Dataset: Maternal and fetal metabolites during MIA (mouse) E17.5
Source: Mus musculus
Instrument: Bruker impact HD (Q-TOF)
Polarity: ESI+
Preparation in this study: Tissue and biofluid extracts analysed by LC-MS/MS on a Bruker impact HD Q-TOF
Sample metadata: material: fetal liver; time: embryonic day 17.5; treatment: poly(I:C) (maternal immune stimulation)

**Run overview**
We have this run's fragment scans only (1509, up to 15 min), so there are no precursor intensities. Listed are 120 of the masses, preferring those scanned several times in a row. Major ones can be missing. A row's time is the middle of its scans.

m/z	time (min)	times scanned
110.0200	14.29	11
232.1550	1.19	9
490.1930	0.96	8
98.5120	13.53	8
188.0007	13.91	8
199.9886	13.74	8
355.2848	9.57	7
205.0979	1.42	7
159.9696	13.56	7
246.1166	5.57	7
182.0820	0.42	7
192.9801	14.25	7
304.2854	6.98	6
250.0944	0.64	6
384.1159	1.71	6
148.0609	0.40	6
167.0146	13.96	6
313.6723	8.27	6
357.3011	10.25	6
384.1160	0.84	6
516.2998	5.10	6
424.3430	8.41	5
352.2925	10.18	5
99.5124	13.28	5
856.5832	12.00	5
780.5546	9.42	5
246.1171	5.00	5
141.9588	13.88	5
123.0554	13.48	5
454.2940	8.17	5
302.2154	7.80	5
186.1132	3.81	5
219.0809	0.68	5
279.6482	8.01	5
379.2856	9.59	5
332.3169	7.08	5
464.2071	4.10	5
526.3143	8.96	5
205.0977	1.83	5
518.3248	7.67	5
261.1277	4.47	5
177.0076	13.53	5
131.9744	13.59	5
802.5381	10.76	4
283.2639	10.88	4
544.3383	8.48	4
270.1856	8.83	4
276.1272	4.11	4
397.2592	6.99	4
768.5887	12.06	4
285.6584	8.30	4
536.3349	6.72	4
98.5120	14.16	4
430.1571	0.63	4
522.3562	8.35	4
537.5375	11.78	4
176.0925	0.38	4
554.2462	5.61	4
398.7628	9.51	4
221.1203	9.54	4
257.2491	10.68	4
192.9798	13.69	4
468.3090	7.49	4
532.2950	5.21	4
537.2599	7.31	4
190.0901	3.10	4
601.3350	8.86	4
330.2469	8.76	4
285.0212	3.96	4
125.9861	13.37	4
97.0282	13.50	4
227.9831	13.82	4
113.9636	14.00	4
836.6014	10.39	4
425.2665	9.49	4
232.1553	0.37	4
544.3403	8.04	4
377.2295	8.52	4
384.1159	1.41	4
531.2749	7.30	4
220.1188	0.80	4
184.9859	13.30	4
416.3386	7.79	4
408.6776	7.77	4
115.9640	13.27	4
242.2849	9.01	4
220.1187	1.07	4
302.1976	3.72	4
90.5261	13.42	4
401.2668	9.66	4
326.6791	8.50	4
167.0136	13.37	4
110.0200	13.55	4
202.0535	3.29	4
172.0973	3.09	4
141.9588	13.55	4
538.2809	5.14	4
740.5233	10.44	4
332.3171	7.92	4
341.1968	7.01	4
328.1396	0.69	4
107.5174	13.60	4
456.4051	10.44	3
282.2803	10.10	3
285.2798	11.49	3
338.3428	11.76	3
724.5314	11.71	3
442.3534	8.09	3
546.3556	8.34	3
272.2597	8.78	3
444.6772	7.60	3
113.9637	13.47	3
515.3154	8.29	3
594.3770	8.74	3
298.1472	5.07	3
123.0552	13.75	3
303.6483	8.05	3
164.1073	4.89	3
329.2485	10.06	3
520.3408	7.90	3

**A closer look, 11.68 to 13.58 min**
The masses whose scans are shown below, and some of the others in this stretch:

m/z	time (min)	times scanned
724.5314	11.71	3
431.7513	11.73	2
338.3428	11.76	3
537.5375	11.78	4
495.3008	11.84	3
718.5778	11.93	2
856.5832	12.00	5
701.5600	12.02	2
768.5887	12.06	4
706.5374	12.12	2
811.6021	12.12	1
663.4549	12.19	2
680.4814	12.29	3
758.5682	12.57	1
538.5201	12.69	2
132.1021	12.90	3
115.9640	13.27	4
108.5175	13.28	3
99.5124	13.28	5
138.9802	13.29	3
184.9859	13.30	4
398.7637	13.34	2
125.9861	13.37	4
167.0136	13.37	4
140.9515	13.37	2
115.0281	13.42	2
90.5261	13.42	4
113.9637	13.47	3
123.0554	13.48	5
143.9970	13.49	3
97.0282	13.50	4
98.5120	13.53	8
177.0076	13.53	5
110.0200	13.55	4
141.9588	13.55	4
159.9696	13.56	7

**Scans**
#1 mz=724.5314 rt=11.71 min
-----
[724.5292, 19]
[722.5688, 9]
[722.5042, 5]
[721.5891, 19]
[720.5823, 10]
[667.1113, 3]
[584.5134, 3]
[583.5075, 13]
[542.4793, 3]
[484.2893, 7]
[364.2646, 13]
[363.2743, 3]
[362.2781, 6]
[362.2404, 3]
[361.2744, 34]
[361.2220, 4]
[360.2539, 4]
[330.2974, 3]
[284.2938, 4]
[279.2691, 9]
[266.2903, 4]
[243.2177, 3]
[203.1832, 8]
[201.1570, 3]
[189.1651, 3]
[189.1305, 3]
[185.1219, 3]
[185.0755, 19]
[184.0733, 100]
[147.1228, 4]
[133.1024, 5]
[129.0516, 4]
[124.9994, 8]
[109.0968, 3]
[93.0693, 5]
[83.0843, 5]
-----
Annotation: Composition C41H75NO7P+; not identified further. Class: Glycerophospholipids.
Peak assignments:
- 83.0843 C6H11+
- 93.0693 C7H9+
- 124.9994 C2H6O4P+
- 133.1024 C10H13+
- 184.0733 C5H15NO4P+
- 279.2691 C19H35O+
- 361.2744 C23H37O3+
- 364.2646 C25H34NO+
- 583.5075 C39H67O3+
- 724.5292 C41H75NO7P+ precursor

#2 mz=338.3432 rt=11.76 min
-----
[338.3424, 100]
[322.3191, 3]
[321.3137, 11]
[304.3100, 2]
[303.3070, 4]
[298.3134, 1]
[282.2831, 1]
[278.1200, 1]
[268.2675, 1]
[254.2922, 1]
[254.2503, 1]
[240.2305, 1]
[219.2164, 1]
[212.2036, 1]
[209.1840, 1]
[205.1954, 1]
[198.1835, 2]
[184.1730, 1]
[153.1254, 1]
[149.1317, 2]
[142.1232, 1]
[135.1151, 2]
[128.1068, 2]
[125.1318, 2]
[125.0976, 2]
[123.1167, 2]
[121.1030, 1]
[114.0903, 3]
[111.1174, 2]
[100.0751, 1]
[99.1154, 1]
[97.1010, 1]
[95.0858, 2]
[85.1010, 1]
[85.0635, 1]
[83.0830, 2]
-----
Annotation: Lipid FA 22:1 amide (C22H43NO, [M+H]+); chains and positions are not fixed.
Peak assignments:
- 85.0635 C5H9O+
- 85.1010 C6H13+
- 95.0858 C7H11+
- 97.1010 C7H13+
- 100.0751 C5H10NO+
- 111.1174 C8H15+
- 114.0903 C6H12NO+
- 123.1167 C9H15+
- 125.1318 C9H17+
- 128.1068 C7H14NO+
- 142.1232 C8H16NO+
- 149.1317 C11H17+
- 240.2305 C15H30NO+
- 303.3070 C22H39+
- 321.3137 C22H41O+
- 338.3424 C22H44NO+ precursor

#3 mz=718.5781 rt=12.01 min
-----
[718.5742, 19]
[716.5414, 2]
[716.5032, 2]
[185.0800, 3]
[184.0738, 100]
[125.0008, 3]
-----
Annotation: Lipid: PC O-32:1 (C40H80NO7P, [M+H]+). Only the total of carbons and double bonds is known.
Peak assignments:
- 184.0738 C5H15NO4P+
- 718.5742 C40H81NO7P+ precursor

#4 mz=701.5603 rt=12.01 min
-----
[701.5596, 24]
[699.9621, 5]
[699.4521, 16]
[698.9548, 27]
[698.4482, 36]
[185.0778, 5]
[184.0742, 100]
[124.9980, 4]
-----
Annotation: Level 3: SM 34:2;O2 | C39H77N2O6P | [M+H]+. Sum composition; the individual chains are not resolved.

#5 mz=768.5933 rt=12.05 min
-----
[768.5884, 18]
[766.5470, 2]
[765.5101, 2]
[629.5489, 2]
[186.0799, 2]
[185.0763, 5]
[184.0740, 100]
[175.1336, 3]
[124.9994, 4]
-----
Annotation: ether phosphatidylcholine; PC O-36:4; C44H82NO7P; [M+H]+. Only the total of carbons and double bonds is known.
Peak assignments:
- 124.9994 C2H6O4P+
- 184.0740 C5H15NO4P+
- 768.5884 C44H83NO7P+ precursor

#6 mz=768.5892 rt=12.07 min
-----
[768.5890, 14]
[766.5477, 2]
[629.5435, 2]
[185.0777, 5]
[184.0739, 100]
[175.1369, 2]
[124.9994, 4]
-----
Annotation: ether phosphatidylcholine; PC O-36:4; C44H82NO7P; [M+H]+. Only the total of carbons and double bonds is known.
Peak assignments:
- 184.0739 C5H15NO4P+
- 768.5890 C44H83NO7P+ precursor

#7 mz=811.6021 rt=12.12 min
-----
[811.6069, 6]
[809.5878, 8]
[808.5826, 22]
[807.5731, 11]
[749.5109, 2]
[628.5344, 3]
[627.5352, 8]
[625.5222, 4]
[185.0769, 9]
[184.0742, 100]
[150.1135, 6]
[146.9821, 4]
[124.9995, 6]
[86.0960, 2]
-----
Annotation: Probably PC 38:4, C46H84NO8P, as [M+H]+. What was isolated is the M+1 isotope of that ion.

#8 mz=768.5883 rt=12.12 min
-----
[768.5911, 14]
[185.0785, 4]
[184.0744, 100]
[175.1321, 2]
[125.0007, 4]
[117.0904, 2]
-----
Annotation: [M+H]+ of PC O-36:4, C44H82NO7P (rule-based lipid annotation). Only the total of carbons and double bonds is known.

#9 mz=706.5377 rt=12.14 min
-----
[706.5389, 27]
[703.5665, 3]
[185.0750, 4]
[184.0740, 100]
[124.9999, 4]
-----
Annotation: Lipid: PC 30:0 (C38H76NO8P, [M+H]+).
Peak assignments:
- 184.0740 C5H15NO4P+
- 706.5389 C38H77NO8P+ precursor

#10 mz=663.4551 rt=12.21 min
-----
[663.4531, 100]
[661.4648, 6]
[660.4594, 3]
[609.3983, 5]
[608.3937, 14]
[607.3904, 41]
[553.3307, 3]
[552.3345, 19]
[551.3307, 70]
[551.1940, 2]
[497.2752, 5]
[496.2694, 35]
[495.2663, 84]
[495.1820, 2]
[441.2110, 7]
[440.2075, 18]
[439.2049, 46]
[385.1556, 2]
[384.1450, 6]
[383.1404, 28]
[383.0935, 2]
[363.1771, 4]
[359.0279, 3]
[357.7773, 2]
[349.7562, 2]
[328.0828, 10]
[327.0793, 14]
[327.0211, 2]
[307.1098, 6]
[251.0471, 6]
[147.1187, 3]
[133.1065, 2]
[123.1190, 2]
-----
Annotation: Putatively Tris(2,4-di-tert-butylphenyl)phosphate (C42H63O4P, [M+H]+): CC(C)(C)c1ccc(OP(=O)(Oc2ccc(C(C)(C)C)cc2C(C)(C)C)Oc2ccc(C(C)(C)C)cc2C(C)(C)C)c(C(C)(C)C)c1 Isomers are not excluded.
Peak assignments:
- 383.1404 C22H24O4P+
- 439.2049 C26H32O4P+
- 495.2663 C30H40O4P+
- 551.3307 C34H48O4P+
- 607.3904 C38H56O4P+
- 663.4531 C42H64O4P+ precursor

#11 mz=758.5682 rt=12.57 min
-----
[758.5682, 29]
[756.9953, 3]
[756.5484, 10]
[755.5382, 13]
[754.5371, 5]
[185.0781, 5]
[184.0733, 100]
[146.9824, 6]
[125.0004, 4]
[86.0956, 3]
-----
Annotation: Tentatively the lipid PC 34:2 (C42H80NO8P, [M+H]+).
Peak assignments:
- 125.0004 C2H6O4P+
- 184.0733 C5H15NO4P+
- 758.5682 C42H81NO8P+ precursor

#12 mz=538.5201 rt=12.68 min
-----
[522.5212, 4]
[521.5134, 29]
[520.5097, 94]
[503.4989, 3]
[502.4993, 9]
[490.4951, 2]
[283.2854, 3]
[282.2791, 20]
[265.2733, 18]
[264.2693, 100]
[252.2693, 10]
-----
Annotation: Lipid: Cer 18:1;O2/16:0 (C34H67NO3, [M+H]+). Double-bond positions are not determined.
Peak assignments:
- 252.2693 C17H34N+
- 264.2693 C18H34N+
- 282.2791 C18H36NO+
- 502.4993 C34H64NO+
- 520.5097 C34H66NO2+

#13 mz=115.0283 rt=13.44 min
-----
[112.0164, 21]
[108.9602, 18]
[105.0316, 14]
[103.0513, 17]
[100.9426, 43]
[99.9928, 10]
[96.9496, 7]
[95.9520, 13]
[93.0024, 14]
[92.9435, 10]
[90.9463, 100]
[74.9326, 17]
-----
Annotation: Likely inorganic or metal-containing ion. This scan alone may not settle the call.

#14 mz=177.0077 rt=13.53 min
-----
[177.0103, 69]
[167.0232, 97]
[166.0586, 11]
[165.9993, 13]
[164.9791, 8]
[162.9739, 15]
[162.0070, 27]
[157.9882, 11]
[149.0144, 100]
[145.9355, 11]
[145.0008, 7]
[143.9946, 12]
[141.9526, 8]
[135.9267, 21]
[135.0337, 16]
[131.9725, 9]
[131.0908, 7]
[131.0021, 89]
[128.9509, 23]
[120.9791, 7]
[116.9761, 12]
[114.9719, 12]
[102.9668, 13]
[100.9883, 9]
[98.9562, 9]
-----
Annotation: Likely metal adduct ion. This scan alone may not settle the call.

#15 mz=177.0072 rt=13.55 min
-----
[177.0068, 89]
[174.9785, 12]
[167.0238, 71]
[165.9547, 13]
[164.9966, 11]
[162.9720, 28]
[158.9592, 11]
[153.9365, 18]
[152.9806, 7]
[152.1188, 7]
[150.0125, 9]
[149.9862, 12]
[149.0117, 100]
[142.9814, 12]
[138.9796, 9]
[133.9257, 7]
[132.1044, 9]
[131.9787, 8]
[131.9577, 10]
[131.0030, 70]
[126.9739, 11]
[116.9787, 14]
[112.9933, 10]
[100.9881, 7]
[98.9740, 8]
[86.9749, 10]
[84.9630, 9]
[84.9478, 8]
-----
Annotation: Likely metal adduct ion. This scan alone may not settle the call.

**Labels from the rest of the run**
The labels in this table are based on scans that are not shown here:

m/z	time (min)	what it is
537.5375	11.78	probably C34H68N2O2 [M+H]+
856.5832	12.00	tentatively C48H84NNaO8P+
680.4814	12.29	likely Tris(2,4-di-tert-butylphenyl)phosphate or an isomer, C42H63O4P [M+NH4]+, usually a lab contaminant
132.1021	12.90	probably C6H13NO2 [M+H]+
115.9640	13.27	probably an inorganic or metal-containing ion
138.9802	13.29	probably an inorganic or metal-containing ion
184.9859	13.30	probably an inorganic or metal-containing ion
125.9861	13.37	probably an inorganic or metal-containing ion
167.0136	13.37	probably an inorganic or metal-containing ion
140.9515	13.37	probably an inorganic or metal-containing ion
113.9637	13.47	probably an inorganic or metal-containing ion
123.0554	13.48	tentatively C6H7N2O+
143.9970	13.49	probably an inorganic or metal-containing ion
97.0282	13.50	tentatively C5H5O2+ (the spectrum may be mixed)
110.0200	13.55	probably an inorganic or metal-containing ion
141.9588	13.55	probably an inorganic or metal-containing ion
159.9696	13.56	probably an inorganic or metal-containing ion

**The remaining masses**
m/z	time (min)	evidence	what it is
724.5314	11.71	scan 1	C41H75NO7P+
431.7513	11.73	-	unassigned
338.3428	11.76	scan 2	FA 22:1 amide, C22H43NO [M+H]+, usually a lab contaminant
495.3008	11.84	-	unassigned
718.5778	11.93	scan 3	PC O-32:1, C40H80NO7P [M+H]+
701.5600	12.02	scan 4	SM 34:2;O2, C39H77N2O6P [M+H]+
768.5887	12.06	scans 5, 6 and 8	PC O-36:4, C44H82NO7P [M+H]+
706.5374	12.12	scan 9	PC 30:0, C38H76NO8P [M+H]+
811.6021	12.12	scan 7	perhaps an isotope peak of C46H85NO8P+
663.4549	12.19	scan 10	putatively Tris(2,4-di-tert-butylphenyl)phosphate, C42H63O4P [M+H]+, usually a lab contaminant
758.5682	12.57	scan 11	tentatively PC 34:2, C42H80NO8P [M+H]+
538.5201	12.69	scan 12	Cer 18:1;O2/16:0, C34H67NO3 [M+H]+
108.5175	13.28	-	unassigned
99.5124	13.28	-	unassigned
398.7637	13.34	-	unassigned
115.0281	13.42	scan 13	probably an inorganic or metal-containing ion
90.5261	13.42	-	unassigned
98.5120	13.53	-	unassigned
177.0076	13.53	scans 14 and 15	probably a metal adduct ion